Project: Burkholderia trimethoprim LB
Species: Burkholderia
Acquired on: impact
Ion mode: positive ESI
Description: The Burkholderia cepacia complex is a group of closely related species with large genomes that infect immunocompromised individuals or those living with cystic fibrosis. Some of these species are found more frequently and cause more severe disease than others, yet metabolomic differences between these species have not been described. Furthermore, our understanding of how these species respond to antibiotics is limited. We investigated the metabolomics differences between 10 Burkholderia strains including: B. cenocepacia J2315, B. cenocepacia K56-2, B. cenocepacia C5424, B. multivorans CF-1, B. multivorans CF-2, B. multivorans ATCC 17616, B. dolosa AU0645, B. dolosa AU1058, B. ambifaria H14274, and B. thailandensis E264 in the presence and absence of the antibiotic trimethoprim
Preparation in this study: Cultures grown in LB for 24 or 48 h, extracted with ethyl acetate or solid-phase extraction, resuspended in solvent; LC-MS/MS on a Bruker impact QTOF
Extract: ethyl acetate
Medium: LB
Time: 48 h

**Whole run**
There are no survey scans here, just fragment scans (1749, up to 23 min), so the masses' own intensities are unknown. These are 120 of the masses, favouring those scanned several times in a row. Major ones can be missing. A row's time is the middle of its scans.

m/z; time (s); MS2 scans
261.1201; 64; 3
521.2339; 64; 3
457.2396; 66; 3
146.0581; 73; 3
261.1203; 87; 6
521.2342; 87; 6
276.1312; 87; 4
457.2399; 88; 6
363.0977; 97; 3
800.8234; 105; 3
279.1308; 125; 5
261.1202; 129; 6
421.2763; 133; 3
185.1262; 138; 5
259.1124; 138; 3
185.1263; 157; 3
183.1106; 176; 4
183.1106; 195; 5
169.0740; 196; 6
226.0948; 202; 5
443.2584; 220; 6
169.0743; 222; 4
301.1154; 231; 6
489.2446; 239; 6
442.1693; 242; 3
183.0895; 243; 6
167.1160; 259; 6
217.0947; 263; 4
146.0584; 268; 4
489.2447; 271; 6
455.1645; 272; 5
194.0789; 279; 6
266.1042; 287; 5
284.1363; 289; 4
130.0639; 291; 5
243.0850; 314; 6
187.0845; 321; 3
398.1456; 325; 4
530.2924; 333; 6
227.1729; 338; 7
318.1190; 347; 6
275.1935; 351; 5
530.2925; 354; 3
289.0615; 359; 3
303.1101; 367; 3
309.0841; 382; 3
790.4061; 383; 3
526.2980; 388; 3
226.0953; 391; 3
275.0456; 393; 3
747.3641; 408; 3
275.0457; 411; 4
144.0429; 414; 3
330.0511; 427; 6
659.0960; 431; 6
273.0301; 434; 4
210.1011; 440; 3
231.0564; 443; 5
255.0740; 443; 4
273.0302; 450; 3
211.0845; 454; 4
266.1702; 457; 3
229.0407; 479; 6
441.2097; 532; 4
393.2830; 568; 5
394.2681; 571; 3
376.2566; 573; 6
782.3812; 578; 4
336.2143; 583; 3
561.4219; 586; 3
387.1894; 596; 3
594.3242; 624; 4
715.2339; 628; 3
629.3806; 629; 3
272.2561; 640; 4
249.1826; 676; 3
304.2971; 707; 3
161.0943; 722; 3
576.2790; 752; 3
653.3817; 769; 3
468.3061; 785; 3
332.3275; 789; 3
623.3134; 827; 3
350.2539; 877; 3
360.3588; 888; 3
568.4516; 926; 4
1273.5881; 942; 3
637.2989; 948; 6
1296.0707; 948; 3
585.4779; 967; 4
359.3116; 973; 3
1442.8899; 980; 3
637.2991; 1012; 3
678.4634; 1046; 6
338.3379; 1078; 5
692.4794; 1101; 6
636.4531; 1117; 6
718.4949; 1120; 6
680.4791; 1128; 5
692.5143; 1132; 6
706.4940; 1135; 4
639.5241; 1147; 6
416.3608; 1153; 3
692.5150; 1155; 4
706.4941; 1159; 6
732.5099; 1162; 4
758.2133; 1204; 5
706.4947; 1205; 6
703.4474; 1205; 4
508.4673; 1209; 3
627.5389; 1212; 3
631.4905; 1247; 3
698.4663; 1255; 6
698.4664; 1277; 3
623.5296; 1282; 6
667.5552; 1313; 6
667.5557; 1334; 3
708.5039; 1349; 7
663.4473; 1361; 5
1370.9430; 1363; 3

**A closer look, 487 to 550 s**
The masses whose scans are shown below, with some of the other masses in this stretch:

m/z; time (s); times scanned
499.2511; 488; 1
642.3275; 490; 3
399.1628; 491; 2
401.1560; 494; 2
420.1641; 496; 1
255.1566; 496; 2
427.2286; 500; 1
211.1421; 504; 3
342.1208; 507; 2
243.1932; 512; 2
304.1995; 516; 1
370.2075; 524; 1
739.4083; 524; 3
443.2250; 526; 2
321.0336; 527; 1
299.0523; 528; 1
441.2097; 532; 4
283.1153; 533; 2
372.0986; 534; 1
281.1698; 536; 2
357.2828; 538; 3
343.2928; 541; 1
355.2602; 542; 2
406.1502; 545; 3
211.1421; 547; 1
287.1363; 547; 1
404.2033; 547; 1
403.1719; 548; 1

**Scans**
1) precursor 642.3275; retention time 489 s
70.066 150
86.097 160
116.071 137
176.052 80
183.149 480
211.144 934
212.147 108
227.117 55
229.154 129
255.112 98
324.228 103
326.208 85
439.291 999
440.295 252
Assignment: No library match. No formula scored well. Low-mass fragments fit 116.071 C5H10NO2+, 86.097 C5H12N+, 70.066 C4H8N+. Commonly read as 86.097 (leucine or isoleucine immonium), 70.066 (proline immonium), though other structures fit.

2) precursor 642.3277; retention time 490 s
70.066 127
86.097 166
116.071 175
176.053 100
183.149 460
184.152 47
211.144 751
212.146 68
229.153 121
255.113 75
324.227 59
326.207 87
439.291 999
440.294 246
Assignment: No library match. No formula scored well. Low-mass fragments fit 116.071 C5H10NO2+, 86.097 C5H12N+, 70.066 C4H8N+. Commonly read as 86.097 (leucine or isoleucine immonium), though other structures fit.

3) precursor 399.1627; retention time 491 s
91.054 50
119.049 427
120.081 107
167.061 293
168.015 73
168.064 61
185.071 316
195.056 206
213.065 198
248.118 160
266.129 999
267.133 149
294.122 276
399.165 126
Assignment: Ion C20H23N4O5+, likely [M+H]+ of C20H22N4O5; structure open.
Peak formulas, by exact mass:
- 91.054 C7H7+
- 119.049 C8H7O+
- 120.081 C8H10N+
- 167.061 C11H7N2+
- 185.071 C11H9N2O+
- 195.056 C12H7N2O+
- 213.065 C12H9N2O2+
- 248.118 C16H14N3+
- 266.129 C16H16N3O+
- 294.122 C17H16N3O2+
- 399.165 precursor
Ranked candidates for C20H22N4O5 [M+H]+:
- CC(C)C(NC(=O)c1cc2c(cn1)[nH]c1ccccc12)C(=O)NC(CO)C(=O)O (in silico) 0.20
- not listed 0.80

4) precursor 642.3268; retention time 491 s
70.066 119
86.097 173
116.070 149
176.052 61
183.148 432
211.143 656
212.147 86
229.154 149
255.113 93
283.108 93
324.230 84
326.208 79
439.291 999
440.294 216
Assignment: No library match. No formula scored well. Low-mass fragments fit 116.070 C5H10NO2+, 86.097 C5H12N+, 70.066 C4H8N+. Commonly read as 86.097 (leucine or isoleucine immonium), though other structures fit.

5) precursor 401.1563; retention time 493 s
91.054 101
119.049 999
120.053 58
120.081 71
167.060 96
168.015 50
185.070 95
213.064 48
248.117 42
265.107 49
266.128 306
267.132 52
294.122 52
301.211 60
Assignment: Ion formula probably C22H25O7+. This ion alone may not settle the call.
Peak formulas, by exact mass:
- 91.054 C7H7+
- 119.049 C8H7O+
- 265.107 C14H17O5+

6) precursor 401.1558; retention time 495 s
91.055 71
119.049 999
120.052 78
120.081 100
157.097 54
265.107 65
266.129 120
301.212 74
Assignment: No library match. No formula scored well. Low-mass fragments fit 120.081 C8H10N+, 91.055 C7H7+.

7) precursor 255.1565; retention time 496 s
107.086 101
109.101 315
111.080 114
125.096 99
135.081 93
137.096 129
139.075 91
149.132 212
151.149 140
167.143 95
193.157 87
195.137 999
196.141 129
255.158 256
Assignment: Ion C14H23O4+, likely [M+H]+ of C14H22O4; structure open.
Peak formulas, by exact mass:
- 107.086 C8H11+
- 109.101 C8H13+
- 111.080 C7H11O+
- 125.096 C8H13O+
- 135.081 C9H11O+
- 137.096 C9H13O+
- 139.075 C8H11O2+
- 149.132 C11H17+
- 151.149 C11H19+
- 167.143 C11H19O+ (C3H4O3 lost)
- 195.137 C12H19O2+ (C2H4O2 lost)
- 255.158 precursor

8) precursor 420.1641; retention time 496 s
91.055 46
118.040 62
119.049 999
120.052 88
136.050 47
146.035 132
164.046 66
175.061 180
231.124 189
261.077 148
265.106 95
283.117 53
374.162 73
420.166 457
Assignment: Ion C22H22N5O4+, likely [M+H]+ of C22H21N5O4; structure open. A better scan would help confirm this.
Peak formulas, by exact mass:
- 91.055 C7H7+
- 118.040 C6H4N3+
- 119.049 C8H7O+
- 136.050 C6H6N3O+
- 146.035 C7H4N3O+
- 164.046 C7H6N3O2+
- 175.061 C8H7N4O+
- 231.124 C12H15N4O+
- 261.077 C15H9N4O+
- 374.162 C21H20N5O2+ (CH2O2 lost)
- 420.166 precursor

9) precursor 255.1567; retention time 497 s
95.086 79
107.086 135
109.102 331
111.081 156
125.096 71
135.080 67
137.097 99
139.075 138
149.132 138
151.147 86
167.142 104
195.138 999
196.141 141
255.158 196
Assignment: Ion C14H23O4+, likely [M+H]+ of C14H22O4; structure open.
Peak formulas, by exact mass:
- 95.086 C7H11+
- 107.086 C8H11+
- 109.102 C8H13+
- 111.081 C7H11O+
- 125.096 C8H13O+
- 135.080 C9H11O+
- 137.097 C9H13O+
- 139.075 C8H11O2+
- 149.132 C11H17+
- 151.147 C11H19+
- 167.142 C11H19O+ (C3H4O3 lost)
- 195.138 C12H19O2+ (C2H4O2 lost)
- 255.158 precursor

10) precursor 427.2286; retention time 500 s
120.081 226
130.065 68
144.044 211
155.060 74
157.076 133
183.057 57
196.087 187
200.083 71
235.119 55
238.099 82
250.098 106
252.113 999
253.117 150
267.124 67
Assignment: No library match. No formula scored well. Low-mass fragments fit 157.076 C10H9N2+, 130.065 C9H8N+, 120.081 C8H10N+. Commonly read as 120.081 (phenylalanine immonium), though other structures fit.

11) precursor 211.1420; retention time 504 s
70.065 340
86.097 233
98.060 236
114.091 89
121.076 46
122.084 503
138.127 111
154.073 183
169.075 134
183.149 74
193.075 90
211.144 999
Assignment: [M+H]+ of C11H18N2O2; probably Cyclo(proline-leucine), CC(C)CC1NC(=O)C2CCCN2C1=O or a near isomer. Likely class: Carboxylic acids and derivatives.
Peak formulas, by exact mass:
- 70.065 C4H8N+
- 86.097 C5H12N+
- 98.060 C5H8NO+
- 114.091 C6H12NO+ (C5H7NO lost)
- 121.076 C7H9N2+ (C4H10O2 lost)
- 122.084 C7H10N2+•
- 138.127 C9H16N+ (C2H3NO2 lost)
- 154.073 C7H10N2O2+•
- 183.149 C10H19N2O+ (CO lost)
- 211.144 precursor

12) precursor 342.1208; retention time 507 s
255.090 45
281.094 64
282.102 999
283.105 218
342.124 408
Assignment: [M+H]+ of C21H15N3O2; a weak lead is COC(=O)c1cc2c([nH]c3ccccc32)c(-c2c[nH]c3ccccc23)n1 or something close to it.
Peak formulas, by exact mass:
- 255.090 C18H11N2+ (C3H5NO2 lost)
- 282.102 C19H12N3+ (C2H4O2 lost)
- 342.124 precursor
Ranked candidates for C21H15N3O2 [M+H]+:
- COC(=O)c1cc2c([nH]c3ccccc32)c(-c2c[nH]c3ccccc23)n1 0.42
- COC(=O)c1cc2c([nH]c3ccccc32)c(-c2cc3ccccc3[nH]2)n1 0.17
- not listed 0.41

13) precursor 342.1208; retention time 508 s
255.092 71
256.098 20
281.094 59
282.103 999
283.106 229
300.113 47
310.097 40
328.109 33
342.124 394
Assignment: [M+H]+ of C21H15N3O2; a weak lead is COC(=O)c1cc2c([nH]c3ccccc32)c(-c2c[nH]c3ccccc23)n1 or something close to it.
Peak formulas, by exact mass:
- 255.092 C18H11N2+ (C3H5NO2 lost)
- 282.103 C19H12N3+ (C2H4O2 lost)
- 300.113 C19H14N3O+ (C2H2O lost)
- 342.124 precursor
Ranked candidates for C21H15N3O2 [M+H]+:
- COC(=O)c1cc2c([nH]c3ccccc32)c(-c2c[nH]c3ccccc23)n1 0.42
- COC(=O)c1cc2c([nH]c3ccccc32)c(-c2cc3ccccc3[nH]2)n1 0.17
- not listed 0.41

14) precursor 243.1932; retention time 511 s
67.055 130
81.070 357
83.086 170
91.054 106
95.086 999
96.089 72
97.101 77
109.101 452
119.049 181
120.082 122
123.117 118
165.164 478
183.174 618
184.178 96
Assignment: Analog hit: FA 12:1;O | [M+H]+ | delta +28.0313 | +C2H4. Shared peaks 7, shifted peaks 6. So [M+H]+ of C14H26O3. Most simply C2H4 more (chain two carbons longer, or two methyls), position undetermined. The formula is firmer than the structure.
Peak formulas, by exact mass:
- 67.055 C5H7+
- 81.070 C6H9+
- 83.086 C6H11+
- 91.054 C7H7+
- 95.086 C7H11+
- 97.101 C7H13+
- 109.101 C8H13+
- 123.117 C9H15+
- 165.164 C12H21+ (C2H6O3 lost)
- 183.174 C12H23O+ (C2H4O2 lost)

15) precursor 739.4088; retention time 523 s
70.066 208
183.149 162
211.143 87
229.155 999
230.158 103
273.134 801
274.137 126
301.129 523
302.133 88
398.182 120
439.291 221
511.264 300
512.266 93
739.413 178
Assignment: Ion C37H55N8O8+, likely [M+H]+ of C37H54N8O8; structure open. Likely class: Carboxylic acids and derivatives.
Peak formulas, by exact mass:
- 70.066 C4H8N+
- 183.149 C10H19N2O+
- 211.143 C11H19N2O2+
- 229.155 C11H21N2O3+
- 739.413 precursor

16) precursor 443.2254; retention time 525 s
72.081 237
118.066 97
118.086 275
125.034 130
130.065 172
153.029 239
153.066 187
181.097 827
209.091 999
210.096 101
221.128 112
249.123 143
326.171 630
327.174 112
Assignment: Ion C23H31N4O5+, likely [M+H]+ of C23H30N4O5; structure open.
Peak formulas, by exact mass:
- 72.081 C4H10N+
- 118.066 C8H8N+
- 118.086 C5H12NO2+
- 125.034 C5H5N2O2+
- 130.065 C9H8N+
- 153.029 C6H5N2O3+
- 153.066 C7H9N2O2+
- 181.097 C9H13N2O2+
- 209.091 C10H13N2O3+
- 221.128 C12H17N2O2+
- 249.123 C13H17N2O3+
- 326.171 C15H24N3O5+

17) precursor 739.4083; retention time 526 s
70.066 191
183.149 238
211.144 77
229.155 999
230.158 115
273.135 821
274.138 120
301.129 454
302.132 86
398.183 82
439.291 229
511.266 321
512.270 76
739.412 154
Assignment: Ion C37H55N8O8+, likely [M+H]+ of C37H54N8O8; structure open. Likely class: Carboxylic acids and derivatives.
Peak formulas, by exact mass:
- 70.066 C4H8N+
- 183.149 C10H19N2O+
- 211.144 C11H19N2O2+
- 229.155 C11H21N2O3+
- 273.135 C14H17N4O2+
- 398.183 C20H24N5O4+
- 739.412 precursor

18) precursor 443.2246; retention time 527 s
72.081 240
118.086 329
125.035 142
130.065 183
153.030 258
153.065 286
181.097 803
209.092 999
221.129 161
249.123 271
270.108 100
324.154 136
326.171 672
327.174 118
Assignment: Ion C23H31N4O5+, likely [M+H]+ of C23H30N4O5; structure open.
Peak formulas, by exact mass:
- 72.081 C4H10N+
- 118.086 C5H12NO2+
- 125.035 C5H5N2O2+
- 130.065 C9H8N+
- 153.030 C6H5N2O3+
- 153.065 C7H9N2O2+
- 181.097 C9H13N2O2+
- 209.092 C10H13N2O3+
- 221.129 C12H17N2O2+
- 249.123 C13H17N2O3+
- 270.108 C11H16N3O5+
- 324.154 C15H22N3O5+
- 326.171 C15H24N3O5+

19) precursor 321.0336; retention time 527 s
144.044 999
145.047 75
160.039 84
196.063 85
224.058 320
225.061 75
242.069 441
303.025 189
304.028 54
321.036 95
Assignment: Ion formula C16H10NaO6+; adduct and structure open. This ion alone may not settle the call. Some main peaks are unassigned, so the spectrum may be mixed.

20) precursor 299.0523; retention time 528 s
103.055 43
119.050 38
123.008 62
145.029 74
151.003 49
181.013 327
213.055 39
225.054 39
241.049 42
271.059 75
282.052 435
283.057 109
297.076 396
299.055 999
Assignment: Ion C16H11O6+, likely [M+H]+ of C16H10O6; structure open.
Peak formulas, by exact mass:
- 103.055 C8H7+
- 119.050 C8H7O+
- 145.029 C9H5O2+
- 181.013 C8H5O5+
- 213.055 C13H9O3+ (C3H2O3 lost)
- 225.054 C14H9O3+ (C2H2O3 lost)
- 241.049 C14H9O4+ (C2H2O2 lost)
- 271.059 C15H11O5+ (CO lost)
- 282.052 C16H10O5+•
- 299.055 precursor
Ranked candidates for C16H10O6 [M+H]+:
- Irisone B, O=c1c(-c2ccccc2O)coc2cc3c(c(O)c12)OCO3 0.27
- Irilone, O=c1c(-c2ccc(O)cc2)coc2cc3c(c(O)c12)OCO3 0.10
- O=c1cc(-c2ccccc2O)oc2cc3c(c(O)c12)OCO3 (in silico) 0.06
- not listed 0.57

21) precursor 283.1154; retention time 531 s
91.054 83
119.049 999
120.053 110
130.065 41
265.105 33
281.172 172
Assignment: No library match. Formula candidates: C14H19O6+ 0.80. The first would be C14H18O6 as [M+H]+. Under C14H19O6+: assigned ions: 119.049 C8H7O+, 91.054 C7H7+.

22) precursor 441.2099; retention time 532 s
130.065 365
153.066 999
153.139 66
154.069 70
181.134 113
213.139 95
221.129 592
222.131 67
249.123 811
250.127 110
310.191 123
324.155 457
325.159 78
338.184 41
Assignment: Ion C23H29N4O5+, likely [M+H]+ of C23H28N4O5; structure open. Likely class: Carboxylic acids and derivatives.
Peak formulas, by exact mass:
- 130.065 C9H8N+
- 153.066 C7H9N2O2+
- 153.139 C9H17N2+
- 181.134 C10H17N2O+
- 213.139 C14H17N2+
- 221.129 C12H17N2O2+
- 249.123 C13H17N2O3+
- 310.191 C19H24N3O+
- 324.155 C15H22N3O5+
- 338.184 C20H24N3O2+

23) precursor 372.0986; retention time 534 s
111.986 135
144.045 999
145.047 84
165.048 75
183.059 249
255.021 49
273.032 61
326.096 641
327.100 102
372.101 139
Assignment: Ion C18H18N3O4S+, likely [M+H]+ of C18H17N3O4S; structure open. Likely class: Indoles and derivatives.
Peak formulas, by exact mass:
- 111.986 C4H2NOS+
- 144.045 C9H6NO+
- 165.048 C8H9N2S+
- 183.059 C8H11N2OS+
- 255.021 C13H7N2O2S+
- 273.032 C13H9N2O3S+ (C5H9NO lost)
- 326.096 C17H16N3O2S+ (CH2O2 lost)
- 372.101 precursor
Ranked candidates for C18H17N3O4S [M+H]+:
- CC(C)C(NC(=O)c1csc(C(=O)c2c[nH]c3ccccc23)n1)C(=O)O (in silico) 0.23
- not listed 0.77

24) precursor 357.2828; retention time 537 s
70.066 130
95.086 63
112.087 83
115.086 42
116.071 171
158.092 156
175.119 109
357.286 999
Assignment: [M+H]+ of C18H36N4O3; a weak lead is Arg-C12:0, CCCCCCCCCCCC(=O)NC(CCCNC(=N)N)C(=O)O or something close to it. Likely class: Carboxylic acids and derivatives.
Peak formulas, by exact mass:
- 70.066 C4H8N+
- 95.086 C7H11+
- 112.087 C5H10N3+
- 115.086 C5H11N2O+
- 116.071 C5H10NO2+
- 158.092 C6H12N3O2+
- 175.119 C6H15N4O2+
- 357.286 precursor

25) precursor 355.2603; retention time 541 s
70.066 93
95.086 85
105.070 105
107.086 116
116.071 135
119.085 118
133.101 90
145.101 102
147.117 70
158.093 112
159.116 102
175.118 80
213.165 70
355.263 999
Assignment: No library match. No formula scored well. Low-mass fragments fit 159.116 C12H15+, 147.117 C11H15+, 145.101 C11H13+, 133.101 C10H13+, 119.085 C9H11+, 116.071 C5H10NO2+, 107.086 C8H11+, 105.070 C8H9+, 95.086 C7H11+, 70.066 C4H8N+. Commonly read as 70.066 (proline immonium), though other structures fit.

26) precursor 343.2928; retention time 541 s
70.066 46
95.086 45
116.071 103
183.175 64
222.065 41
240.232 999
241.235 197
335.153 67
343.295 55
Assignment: Ion formula C19H39N2O3+; adduct and structure open. Likely class: Carboxylic acids and derivatives.
Peak formulas, by exact mass:
- 70.066 C4H8N+
- 95.086 C7H11+
- 116.071 C5H10NO2+
- 240.232 C15H30NO+
- 343.295 precursor

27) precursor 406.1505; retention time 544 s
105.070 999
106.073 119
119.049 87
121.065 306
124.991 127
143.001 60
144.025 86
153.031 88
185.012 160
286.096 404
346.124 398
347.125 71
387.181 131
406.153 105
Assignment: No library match. No formula scored well. Low-mass fragments fit 121.065 C8H9O+, 105.070 C8H9+.

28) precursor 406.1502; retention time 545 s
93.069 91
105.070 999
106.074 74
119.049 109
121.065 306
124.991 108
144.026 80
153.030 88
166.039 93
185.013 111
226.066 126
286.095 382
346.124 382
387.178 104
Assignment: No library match. No formula scored well. Low-mass fragments fit 153.030 C6H5N2O3+, 121.065 C8H9O+, 105.070 C8H9+, 93.069 C7H9+.

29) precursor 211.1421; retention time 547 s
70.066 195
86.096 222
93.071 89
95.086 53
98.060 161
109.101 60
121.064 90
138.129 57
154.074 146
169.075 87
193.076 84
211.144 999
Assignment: [M+H]+ of C11H18N2O2; a weak lead is Cyclo(proline-leucine), CC(C)CC1NC(=O)C2CCCN2C1=O or something close to it. Likely class: Carboxylic acids and derivatives.
Peak formulas, by exact mass:
- 70.066 C4H8N+
- 86.096 C5H12N+
- 95.086 C7H11+
- 98.060 C5H8NO+
- 109.101 C8H13+
- 121.064 C8H9O+ (C3H10N2O lost)
- 154.074 C7H10N2O2+•
- 211.144 precursor
Ranked candidates for C11H18N2O2 [M+H]+:
- Cyclo(proline-leucine), CC(C)CC1NC(=O)C2CCCN2C1=O 0.49
- CCCCC1NC(=O)C2CCCN2C1=O 0.05
- not listed 0.46

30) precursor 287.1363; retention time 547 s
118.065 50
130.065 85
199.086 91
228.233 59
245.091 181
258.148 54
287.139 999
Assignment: Ion formula probably C16H19N2O3+.
Peak formulas, by exact mass:
- 118.065 C8H8N+
- 130.065 C9H8N+
- 199.086 C12H11N2O+ (C4H8O2 lost)
- 245.091 C13H13N2O3+ (C3H6 lost)
- 287.139 precursor

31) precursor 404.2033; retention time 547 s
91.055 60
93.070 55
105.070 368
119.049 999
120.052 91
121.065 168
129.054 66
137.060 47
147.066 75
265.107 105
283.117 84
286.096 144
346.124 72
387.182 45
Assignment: Ion C22H30NO6+, likely [M+NH4]+ of C22H26O6; structure open.
Peak formulas, by exact mass:
- 91.055 C7H7+
- 93.070 C7H9+
- 105.070 C8H9+
- 119.049 C8H7O+
- 121.065 C8H9O+
- 129.054 C6H9O3+
- 137.060 C8H9O2+
- 147.066 C6H11O4+
- 265.107 C14H17O5+
- 283.117 C14H19O6+
- 387.182 C22H27O6+ (NH3 lost)
Ranked candidates for C22H26O6 [M+NH4]+:
- Cc1ccc(C2OC3COC(c4ccc(C)cc4)OC3C(C(O)CO)O2)cc1 0.44
- Cc1ccc(C2OCC(C(O)C(O)C3COC(c4ccc(C)cc4)O3)O2)cc1 0.07
- Cc1ccc(C2OCC(C3OC(c4ccc(C)cc4)OC3C(O)CO)O2)cc1 0.04
- Cc1cccc(C2OC3COC(c4cccc(C)c4)OC3C(C(O)CO)O2)c1 0.03
- not listed 0.42

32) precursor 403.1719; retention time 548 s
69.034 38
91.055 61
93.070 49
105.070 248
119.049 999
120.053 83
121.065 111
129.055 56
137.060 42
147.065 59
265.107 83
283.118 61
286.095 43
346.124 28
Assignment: Ion C22H27O7+, likely [M+H]+ of C22H26O7; structure open. Likely class: Benzene and substituted derivatives.
Peak formulas, by exact mass:
- 91.055 C7H7+
- 93.070 C7H9+
- 105.070 C8H9+
- 119.049 C8H7O+
- 121.065 C8H9O+
- 129.055 C6H9O3+
- 137.060 C8H9O2+
- 147.065 C6H11O4+
- 265.107 C14H17O5+
- 283.118 C14H19O6+
Ranked candidates for C22H26O7 [M+H]+:
- Cc1ccc(C2OC3COC(c4ccc(CO)cc4)OC3C(C(O)CO)O2)cc1 (in silico) 0.06
- Cc1ccc(C2OCC3OC(c4ccc(CO)cc4)OC(C(O)CO)C3O2)cc1 (in silico) 0.04
- Cc1ccc(C(=O)OCC(O)C(O)C(O)C2COC(c3ccc(C)cc3)O2)cc1 (in silico) 0.04
- not listed 0.86

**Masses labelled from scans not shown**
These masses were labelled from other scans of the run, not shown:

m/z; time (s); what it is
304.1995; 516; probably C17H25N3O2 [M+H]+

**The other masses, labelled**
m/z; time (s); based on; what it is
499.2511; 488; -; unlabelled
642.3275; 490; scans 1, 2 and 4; unlabelled
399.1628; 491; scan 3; probably C20H22N4O5 [M+H]+
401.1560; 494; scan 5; tentatively C22H25O7+
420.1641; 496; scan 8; probably C22H21N5O4 [M+H]+
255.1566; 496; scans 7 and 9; probably C14H22O4 [M+H]+
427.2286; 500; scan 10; unlabelled
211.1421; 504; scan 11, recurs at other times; likely Cyclo(proline-leucine) or an isomer, C11H18N2O2 [M+H]+ (perhaps background, or a peak's tail)
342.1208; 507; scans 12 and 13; tentatively COC(=O)c1cc2c([nH]c3ccccc32)c(-c2c[nH]c3ccccc23)n1 or an isomer, C21H15N3O2 [M+H]+
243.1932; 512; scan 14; probably C14H26O3 [M+H]+
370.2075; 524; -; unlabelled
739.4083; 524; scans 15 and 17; probably C37H54N8O8 [M+H]+
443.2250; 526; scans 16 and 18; probably C23H30N4O5 [M+H]+
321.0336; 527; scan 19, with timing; probably [M+Na]+ of the molecule that gives 299.0523 (C16H10O6)
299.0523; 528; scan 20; probably C16H10O6 [M+H]+
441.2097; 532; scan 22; probably C23H28N4O5 [M+H]+
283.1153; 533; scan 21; unlabelled
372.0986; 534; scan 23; probably C18H17N3O4S [M+H]+
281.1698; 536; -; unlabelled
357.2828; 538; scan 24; tentatively Arg-C12:0 or an isomer, C18H36N4O3 [M+H]+
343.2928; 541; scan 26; C19H39N2O3+
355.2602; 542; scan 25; unlabelled
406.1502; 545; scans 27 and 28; unlabelled
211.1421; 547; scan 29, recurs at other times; tentatively Cyclo(proline-leucine) or an isomer, C11H18N2O2 [M+H]+ (perhaps background, or a peak's tail)
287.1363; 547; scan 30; tentatively C16H19N2O3+
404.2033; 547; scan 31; probably C22H26O6 [M+NH4]+
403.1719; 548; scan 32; probably C22H26O7 [M+H]+

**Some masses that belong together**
- At 528 s, 2 masses probably come from one molecule, C16H10O6: 299.0523 [M+H]+ and 321.0336 [M+Na]+.